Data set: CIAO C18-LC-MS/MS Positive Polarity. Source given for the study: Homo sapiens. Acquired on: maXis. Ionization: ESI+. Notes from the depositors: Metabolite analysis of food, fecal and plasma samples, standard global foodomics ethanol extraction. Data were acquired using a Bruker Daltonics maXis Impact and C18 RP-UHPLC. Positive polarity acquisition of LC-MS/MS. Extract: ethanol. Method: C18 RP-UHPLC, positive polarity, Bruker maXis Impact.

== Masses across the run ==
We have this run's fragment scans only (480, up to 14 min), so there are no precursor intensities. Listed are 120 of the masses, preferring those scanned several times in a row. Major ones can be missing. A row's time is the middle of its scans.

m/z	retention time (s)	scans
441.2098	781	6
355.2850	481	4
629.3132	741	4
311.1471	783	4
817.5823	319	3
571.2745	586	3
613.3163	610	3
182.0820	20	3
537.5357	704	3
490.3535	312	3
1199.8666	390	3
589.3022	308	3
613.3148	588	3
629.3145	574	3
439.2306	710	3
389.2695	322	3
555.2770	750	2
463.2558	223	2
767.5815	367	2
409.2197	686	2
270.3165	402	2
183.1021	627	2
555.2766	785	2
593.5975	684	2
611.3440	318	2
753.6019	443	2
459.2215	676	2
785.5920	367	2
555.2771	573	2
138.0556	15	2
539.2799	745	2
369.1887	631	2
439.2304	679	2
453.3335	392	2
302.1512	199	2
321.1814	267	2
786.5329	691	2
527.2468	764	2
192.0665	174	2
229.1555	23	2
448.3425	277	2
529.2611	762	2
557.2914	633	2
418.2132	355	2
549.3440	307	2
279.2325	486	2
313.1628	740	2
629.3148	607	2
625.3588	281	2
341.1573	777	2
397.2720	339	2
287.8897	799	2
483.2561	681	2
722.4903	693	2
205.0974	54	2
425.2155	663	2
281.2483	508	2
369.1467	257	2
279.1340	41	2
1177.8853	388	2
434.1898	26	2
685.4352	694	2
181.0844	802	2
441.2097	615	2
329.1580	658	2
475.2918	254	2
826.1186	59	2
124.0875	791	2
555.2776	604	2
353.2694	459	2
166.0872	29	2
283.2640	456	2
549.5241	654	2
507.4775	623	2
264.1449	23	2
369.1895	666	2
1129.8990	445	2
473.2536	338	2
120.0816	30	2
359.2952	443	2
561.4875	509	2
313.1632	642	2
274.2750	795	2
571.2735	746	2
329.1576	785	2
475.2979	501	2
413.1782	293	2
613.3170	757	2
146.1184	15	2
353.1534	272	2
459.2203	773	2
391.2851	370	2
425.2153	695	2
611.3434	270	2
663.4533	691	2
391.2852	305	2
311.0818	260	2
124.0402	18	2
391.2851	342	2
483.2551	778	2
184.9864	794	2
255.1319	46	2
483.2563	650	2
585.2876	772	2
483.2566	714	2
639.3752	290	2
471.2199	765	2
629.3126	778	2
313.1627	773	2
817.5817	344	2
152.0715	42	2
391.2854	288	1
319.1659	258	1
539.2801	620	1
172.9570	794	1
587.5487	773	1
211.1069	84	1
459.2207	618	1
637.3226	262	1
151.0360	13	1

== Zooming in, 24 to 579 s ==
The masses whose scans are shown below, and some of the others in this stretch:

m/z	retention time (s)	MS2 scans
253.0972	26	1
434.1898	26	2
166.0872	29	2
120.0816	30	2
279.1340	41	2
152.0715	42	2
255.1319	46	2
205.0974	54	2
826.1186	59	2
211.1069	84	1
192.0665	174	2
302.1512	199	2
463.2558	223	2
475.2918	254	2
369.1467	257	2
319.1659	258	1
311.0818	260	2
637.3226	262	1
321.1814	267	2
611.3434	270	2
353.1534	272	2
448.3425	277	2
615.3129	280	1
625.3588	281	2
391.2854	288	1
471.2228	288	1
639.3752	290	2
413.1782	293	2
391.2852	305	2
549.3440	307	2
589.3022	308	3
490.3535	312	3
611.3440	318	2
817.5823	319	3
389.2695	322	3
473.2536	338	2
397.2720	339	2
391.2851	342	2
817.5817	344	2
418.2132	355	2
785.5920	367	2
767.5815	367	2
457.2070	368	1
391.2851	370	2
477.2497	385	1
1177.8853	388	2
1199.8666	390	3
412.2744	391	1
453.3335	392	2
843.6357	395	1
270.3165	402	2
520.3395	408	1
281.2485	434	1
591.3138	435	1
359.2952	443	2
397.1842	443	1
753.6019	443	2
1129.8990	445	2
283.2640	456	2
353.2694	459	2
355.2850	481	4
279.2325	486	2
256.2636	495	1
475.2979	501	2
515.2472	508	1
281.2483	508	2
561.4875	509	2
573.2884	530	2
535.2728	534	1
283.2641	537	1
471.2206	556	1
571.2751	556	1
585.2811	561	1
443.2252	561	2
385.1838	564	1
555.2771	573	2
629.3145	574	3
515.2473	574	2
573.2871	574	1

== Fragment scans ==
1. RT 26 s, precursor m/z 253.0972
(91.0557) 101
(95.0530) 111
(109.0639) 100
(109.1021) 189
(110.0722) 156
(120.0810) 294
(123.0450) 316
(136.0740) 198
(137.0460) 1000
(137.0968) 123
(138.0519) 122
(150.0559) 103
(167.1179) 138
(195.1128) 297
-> Small ions: 120.0810 C8H10N+. Possible markers: 120.0810 (phenylalanine immonium). Formula: undetermined. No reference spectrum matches.

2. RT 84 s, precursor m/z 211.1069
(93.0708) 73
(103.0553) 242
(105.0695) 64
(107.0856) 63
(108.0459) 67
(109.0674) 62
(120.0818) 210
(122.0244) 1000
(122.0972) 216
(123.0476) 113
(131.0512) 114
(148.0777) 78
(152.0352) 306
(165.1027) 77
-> C10H15N2O3+; most likely C10H14N2O3 as [M+H]+. No structure assigned.
Peak formulas, by exact mass:
  93.0708 C7H9+
  103.0553 C8H7+
  107.0856 C8H11+
  108.0459 C6H6NO+
  120.0818 C8H10N+ (loss of C2H5NO3)
  122.0244 C6H4NO2+ (loss of C4H11NO)
  122.0972 C8H12N+ (loss of C2H3NO3)
  152.0352 C7H6NO3+ (loss of C3H9N)
  165.1027 C9H13N2O+ (loss of CH2O2)

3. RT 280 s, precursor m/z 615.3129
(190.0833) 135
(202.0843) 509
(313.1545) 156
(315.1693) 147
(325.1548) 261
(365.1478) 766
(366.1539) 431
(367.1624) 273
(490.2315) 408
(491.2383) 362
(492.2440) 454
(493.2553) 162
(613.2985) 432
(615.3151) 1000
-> [M+Na]+ of C33H44N4O6; best candidate, uncertain: Urobilinogen, CCC1=C(C)C(Cc2[nH]c(Cc3[nH]c(CC4NC(=O)C(C)=C4CC)c(C)c3CCC(=O)O)c(CCC(=O)O)c2C)NC1=O. Class: Tetrapyrroles and derivatives.
Peak formulas, by exact mass:
  190.0833 C6H12N3O4+
  313.1545 C16H22N2NaO3+
  325.1548 C17H22N2NaO3+
  490.2315 C26H33N3NaO5+
  491.2383 C32H31N2O3+
  492.2440 C32H32N2O3+•
  493.2553 C26H36N3NaO5+•
  615.3151 precursor
Structure candidates for C33H44N4O6 [M+Na]+, most likely first:
  Urobilinogen, CCC1=C(C)C(Cc2[nH]c(Cc3[nH]c(CC4NC(=O)C(C)=C4CC)c(C)c3CCC(=O)O)c(CCC(=O)O)c2C)NC1=O, p=0.60
  CCC1=C(C)C(Cc2[nH]c(Cc3[nH]c(CC4NC(=O)C(CC)=C4C)c(C)c3CCC(=O)O)c(CCC(=O)O)c2C)NC1=O, p=0.05
  not listed, p=0.35

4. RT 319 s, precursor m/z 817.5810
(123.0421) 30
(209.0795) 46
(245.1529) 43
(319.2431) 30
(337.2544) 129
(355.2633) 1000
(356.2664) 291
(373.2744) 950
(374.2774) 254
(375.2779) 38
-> Tentative composition C48H81O10+.

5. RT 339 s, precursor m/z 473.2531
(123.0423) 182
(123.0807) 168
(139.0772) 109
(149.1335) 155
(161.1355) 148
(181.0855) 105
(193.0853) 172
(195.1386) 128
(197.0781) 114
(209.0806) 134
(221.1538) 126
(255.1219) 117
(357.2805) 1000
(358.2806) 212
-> Small ions: 149.1335 C11H17+. Formula: undetermined. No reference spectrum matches.

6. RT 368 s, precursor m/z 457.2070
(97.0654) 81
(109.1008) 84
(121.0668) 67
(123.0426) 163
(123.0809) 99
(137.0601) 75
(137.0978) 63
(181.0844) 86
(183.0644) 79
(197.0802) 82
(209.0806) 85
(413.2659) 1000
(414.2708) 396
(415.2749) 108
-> Small ions: 97.0654 C6H9O+. Formula: undetermined. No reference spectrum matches.

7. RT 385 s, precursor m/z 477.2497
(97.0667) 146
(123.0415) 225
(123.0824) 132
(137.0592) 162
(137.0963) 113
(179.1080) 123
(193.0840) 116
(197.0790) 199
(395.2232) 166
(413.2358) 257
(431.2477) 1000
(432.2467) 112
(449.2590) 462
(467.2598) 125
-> Tentative composition C26H37O8+.

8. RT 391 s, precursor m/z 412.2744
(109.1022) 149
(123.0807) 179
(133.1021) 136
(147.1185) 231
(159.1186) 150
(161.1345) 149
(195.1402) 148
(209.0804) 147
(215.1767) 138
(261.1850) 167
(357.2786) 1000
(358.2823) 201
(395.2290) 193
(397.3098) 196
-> Small ions: 159.1186 C12H15+, 147.1185 C11H15+, 133.1021 C10H13+, 109.1022 C8H13+. Formula: undetermined. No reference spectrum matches.

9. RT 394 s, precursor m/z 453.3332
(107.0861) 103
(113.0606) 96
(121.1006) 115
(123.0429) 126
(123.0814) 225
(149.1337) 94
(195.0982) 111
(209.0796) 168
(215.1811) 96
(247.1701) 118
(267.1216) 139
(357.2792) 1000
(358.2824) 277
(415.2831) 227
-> Small ions: 149.1337 C11H17+, 113.0606 C6H9O2+, 107.0861 C8H11+. Formula: undetermined. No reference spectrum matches.

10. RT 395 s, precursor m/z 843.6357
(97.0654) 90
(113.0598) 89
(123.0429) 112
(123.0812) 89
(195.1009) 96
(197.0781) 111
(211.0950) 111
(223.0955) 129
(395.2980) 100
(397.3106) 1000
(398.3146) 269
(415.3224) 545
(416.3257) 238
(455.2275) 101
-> Small ions: 97.0654 C6H9O+. Formula: undetermined. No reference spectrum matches.

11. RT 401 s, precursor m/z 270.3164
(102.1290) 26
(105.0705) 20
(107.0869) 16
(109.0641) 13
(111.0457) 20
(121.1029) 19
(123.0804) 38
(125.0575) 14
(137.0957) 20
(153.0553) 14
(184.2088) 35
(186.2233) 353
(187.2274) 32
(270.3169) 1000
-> Ion formula C18H40N+; adduct and structure open. This scan alone may not settle the call.
Peak formulas, by exact mass:
  102.1290 C6H16N+
  186.2233 C12H28N+ (loss of C6H12)
  270.3169 precursor

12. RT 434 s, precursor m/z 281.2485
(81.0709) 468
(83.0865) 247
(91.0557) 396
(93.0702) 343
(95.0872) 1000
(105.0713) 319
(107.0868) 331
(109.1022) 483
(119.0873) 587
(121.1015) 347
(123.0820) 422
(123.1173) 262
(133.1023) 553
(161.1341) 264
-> Ion formula C18H33O2+; adduct and structure open. Class: Fatty Acyls.
Peak formulas, by exact mass:
  81.0709 C6H9+
  83.0865 C6H11+
  91.0557 C7H7+
  93.0702 C7H9+
  105.0713 C8H9+
  107.0868 C8H11+
  109.1022 C8H13+
  123.1173 C9H15+
  133.1023 C10H13+

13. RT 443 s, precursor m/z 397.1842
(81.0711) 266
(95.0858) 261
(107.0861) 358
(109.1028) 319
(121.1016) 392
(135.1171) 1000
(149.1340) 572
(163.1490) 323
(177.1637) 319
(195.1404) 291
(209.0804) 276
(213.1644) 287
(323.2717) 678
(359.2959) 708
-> Small ions: 163.1490 C12H19+, 149.1340 C11H17+, 135.1171 C10H15+, 107.0861 C8H11+, 95.0858 C7H11+, 81.0711 C6H9+. Formula: undetermined. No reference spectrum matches.

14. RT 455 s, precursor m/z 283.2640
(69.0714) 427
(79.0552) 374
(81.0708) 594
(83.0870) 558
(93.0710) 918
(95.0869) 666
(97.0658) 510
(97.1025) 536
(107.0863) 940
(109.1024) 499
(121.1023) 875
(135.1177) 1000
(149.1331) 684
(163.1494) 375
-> C18H35O2+; most likely C18H34O2 as [M+H]+. No structure assigned. Class: Fatty Acyls.
Peak formulas, by exact mass:
  79.0552 C6H7+
  81.0708 C6H9+
  83.0870 C6H11+
  93.0710 C7H9+
  95.0869 C7H11+
  97.0658 C6H9O+
  97.1025 C7H13+
  107.0863 C8H11+
  109.1024 C8H13+
  135.1177 C10H15+
  149.1331 C11H17+

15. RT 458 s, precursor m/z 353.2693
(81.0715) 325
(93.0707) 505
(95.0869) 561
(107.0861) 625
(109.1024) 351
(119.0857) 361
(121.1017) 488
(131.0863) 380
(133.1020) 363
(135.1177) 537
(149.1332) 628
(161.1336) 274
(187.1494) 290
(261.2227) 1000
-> Likely the lipid MG 18:3 (C21H36O4, [M+H]+).
Peak formulas, by exact mass:
  93.0707 C7H9+
  95.0869 C7H11+
  107.0861 C8H11+
  109.1024 C8H13+
  119.0857 C9H11+
  131.0863 C10H11+
  133.1020 C10H13+
  135.1177 C10H15+
  149.1332 C11H17+
  161.1336 C12H17+
  187.1494 C14H19+
  261.2227 C18H29O+ (loss of C3H8O3)

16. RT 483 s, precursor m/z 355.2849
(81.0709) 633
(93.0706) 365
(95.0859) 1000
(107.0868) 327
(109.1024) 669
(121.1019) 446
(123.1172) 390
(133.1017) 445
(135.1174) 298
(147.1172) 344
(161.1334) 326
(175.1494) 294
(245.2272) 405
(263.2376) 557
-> C21H39O4+; most likely C21H38O4 as [M+H]+. No structure assigned.
Peak formulas, by exact mass:
  81.0709 C6H9+
  93.0706 C7H9+
  95.0859 C7H11+
  107.0868 C8H11+
  109.1024 C8H13+
  123.1172 C9H15+
  133.1017 C10H13+
  135.1174 C10H15+
  147.1172 C11H15+
  161.1334 C12H17+
  175.1494 C13H19+
  245.2272 C18H29+
  263.2376 C18H31O+ (loss of C3H8O3)

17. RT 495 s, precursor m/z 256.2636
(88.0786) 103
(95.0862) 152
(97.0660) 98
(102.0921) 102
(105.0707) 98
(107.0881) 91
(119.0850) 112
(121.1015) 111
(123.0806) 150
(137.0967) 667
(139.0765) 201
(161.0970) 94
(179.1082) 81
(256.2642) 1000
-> Ion formula C16H34NO+; adduct and structure open.

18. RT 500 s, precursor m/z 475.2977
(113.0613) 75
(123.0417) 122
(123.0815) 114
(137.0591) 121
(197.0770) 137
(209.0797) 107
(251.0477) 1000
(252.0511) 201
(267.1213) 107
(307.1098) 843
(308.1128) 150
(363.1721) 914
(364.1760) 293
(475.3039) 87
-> C28H44O4P+; most likely C28H43O4P as [M+H]+. No structure assigned.

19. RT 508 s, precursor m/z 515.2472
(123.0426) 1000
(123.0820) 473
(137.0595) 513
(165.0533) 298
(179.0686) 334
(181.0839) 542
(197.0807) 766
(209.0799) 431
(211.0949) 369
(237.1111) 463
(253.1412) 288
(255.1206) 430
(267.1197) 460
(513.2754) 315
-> Tentative composition C21H35N6O9+. This spectrum alone may not be enough to confirm it.
Peak formulas, by exact mass:
  179.0686 C6H7N6O+

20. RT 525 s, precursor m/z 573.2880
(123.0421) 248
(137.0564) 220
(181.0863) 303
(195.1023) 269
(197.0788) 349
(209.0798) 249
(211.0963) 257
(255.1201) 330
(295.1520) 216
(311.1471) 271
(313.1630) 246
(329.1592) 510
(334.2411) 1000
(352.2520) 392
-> Formula: undetermined. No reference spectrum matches.

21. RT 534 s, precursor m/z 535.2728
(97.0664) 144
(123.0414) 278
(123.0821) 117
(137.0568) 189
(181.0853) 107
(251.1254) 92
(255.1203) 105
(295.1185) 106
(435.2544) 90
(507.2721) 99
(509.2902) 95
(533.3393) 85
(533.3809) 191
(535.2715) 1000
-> Formula: undetermined. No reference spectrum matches.

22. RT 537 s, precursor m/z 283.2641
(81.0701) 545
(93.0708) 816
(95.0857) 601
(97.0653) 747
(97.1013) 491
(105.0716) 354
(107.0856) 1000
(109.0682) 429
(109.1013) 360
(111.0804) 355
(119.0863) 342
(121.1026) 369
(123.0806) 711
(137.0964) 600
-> C18H35O2+; most likely C18H34O2 as [M+H]+. No structure assigned.
Peak formulas, by exact mass:
  81.0701 C6H9+
  93.0708 C7H9+
  95.0857 C7H11+
  97.0653 C6H9O+
  97.1013 C7H13+
  107.0856 C8H11+
  109.1013 C8H13+
  111.0804 C7H11O+
  119.0863 C9H11+
Structure candidates for C18H34O2 [M+H]+, most likely first:
  decyl oct-7-enoate, C=CCCCCCC(=O)OCCCCCCCCCC, p=0.20
  octyl dec-9-enoate, C=CCCCCCCCC(=O)OCCCCCCCC, p=0.12
  hexadec-15-enyl acetate, C=CCCCCCCCCCCCCCCOC(C)=O, p=0.04
  not listed, p=0.64

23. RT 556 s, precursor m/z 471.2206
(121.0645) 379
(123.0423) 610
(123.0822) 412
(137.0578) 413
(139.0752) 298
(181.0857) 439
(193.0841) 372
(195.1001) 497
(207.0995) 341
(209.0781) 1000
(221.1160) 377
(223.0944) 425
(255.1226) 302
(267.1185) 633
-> Formula: undetermined. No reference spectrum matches.

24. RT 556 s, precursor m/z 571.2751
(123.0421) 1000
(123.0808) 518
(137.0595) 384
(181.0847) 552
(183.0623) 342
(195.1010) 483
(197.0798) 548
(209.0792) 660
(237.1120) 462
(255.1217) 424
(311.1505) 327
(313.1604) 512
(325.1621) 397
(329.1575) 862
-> Formula: undetermined. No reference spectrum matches.

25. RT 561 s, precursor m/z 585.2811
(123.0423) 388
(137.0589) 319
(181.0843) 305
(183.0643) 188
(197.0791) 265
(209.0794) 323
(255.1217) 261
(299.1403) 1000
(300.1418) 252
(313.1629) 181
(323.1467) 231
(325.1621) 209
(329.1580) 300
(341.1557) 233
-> Formula: undetermined. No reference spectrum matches.

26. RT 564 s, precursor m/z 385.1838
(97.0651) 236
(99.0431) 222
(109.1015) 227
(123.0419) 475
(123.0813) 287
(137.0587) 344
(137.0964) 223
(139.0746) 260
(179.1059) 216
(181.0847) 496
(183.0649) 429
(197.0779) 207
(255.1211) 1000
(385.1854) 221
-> Small ions: 109.1015 C8H13+. Formula: undetermined. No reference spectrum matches.

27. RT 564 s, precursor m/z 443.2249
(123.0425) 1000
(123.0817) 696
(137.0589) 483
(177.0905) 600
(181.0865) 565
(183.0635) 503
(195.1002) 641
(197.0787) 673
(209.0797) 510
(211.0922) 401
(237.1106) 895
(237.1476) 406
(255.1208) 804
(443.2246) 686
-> Formula: undetermined. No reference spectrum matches.

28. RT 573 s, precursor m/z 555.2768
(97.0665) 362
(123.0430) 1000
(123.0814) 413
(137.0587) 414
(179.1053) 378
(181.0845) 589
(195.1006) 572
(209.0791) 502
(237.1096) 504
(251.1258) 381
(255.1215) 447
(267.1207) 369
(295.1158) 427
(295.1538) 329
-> Formula: undetermined. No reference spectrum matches.

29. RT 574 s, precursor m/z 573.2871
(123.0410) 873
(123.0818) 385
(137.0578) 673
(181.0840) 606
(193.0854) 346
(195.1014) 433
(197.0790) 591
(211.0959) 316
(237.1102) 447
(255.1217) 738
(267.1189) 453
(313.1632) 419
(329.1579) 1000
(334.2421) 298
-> Formula: undetermined. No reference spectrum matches.

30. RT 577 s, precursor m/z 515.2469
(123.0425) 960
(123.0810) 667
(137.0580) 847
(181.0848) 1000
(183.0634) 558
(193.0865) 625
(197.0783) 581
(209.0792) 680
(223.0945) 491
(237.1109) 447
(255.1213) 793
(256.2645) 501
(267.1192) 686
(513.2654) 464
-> Tentative composition C23H40NaO11+. This scan alone may not settle the call.
Peak formulas, by exact mass:
  181.0848 C8H14NaO3+
  183.0634 C7H12NaO4+
  193.0865 C11H13O3+
  223.0945 C10H16NaO4+
  267.1192 C21H15+

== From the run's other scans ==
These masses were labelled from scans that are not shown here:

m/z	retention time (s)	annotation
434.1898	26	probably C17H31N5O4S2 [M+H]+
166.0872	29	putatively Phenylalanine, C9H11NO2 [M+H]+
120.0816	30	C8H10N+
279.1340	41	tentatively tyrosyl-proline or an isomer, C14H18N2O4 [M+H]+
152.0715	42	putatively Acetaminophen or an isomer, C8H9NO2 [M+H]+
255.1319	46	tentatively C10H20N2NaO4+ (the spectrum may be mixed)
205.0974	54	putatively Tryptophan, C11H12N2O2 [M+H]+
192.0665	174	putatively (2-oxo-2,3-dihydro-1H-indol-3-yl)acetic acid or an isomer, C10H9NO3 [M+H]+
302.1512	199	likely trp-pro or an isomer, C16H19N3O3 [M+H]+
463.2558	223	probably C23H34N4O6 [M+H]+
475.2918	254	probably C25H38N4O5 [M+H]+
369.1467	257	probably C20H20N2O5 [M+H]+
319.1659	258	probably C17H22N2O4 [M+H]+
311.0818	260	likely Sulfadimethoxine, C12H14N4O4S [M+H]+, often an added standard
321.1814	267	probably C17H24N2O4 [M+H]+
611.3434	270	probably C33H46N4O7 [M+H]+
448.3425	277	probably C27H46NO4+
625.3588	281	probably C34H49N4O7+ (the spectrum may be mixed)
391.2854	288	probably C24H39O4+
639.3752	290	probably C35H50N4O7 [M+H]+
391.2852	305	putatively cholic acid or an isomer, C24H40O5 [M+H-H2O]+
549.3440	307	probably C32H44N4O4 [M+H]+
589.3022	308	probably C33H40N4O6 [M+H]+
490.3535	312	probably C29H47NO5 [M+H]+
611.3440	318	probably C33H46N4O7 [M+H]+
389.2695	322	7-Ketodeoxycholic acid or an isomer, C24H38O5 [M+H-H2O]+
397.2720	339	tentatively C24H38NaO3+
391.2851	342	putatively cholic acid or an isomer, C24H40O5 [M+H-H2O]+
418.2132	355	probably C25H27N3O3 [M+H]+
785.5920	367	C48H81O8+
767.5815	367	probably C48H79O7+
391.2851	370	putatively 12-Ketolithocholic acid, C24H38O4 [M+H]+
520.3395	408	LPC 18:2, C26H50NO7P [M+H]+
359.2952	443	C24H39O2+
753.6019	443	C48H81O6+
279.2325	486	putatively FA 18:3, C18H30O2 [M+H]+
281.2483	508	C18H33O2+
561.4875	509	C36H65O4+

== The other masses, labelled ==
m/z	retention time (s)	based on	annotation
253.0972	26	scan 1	no label
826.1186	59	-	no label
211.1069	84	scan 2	probably C10H14N2O3 [M+H]+
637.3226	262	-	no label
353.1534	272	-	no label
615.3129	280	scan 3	tentatively Urobilinogen, C33H44N4O6 [M+Na]+
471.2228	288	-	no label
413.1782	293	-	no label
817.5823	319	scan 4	tentatively C48H81O10+
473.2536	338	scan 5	no label
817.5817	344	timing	probably [2M+H]+ of the molecule that gives 391.2851 (putatively cholic acid or an isomer)
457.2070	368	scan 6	no label
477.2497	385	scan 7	tentatively C26H37O8+
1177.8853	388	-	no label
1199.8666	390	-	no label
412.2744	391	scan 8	no label
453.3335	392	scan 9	no label
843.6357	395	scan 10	no label
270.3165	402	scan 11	probably C18H40N+
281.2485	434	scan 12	C18H33O2+
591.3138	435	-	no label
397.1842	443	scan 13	no label
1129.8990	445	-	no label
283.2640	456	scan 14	probably C18H34O2 [M+H]+
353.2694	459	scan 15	likely MG 18:3, C21H36O4 [M+H]+
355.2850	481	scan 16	probably C21H38O4 [M+H]+
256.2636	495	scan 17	probably C16H34NO+
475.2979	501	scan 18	probably C28H43O4P [M+H]+
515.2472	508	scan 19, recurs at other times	tentatively C21H35N6O9+ (perhaps background, or a peak's tail)
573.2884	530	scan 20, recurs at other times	no label (perhaps background, or a peak's tail)
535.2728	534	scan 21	no label
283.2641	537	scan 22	probably C18H34O2 [M+H]+
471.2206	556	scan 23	no label
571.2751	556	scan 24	no label
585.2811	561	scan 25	no label
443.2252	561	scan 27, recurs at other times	no label (perhaps background, or a peak's tail)
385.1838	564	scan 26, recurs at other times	no label (perhaps background, or a peak's tail)
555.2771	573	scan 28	no label
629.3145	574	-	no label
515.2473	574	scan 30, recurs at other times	tentatively C23H40NaO11+ (perhaps background, or a peak's tail)
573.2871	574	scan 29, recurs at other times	no label (perhaps background, or a peak's tail)

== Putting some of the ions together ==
- At 342 s, 2 masses probably come from one molecule, putatively cholic acid or an isomer (C24H40O5): 391.2851 [M+H-H2O]+ and 817.5817 [2M+H]+.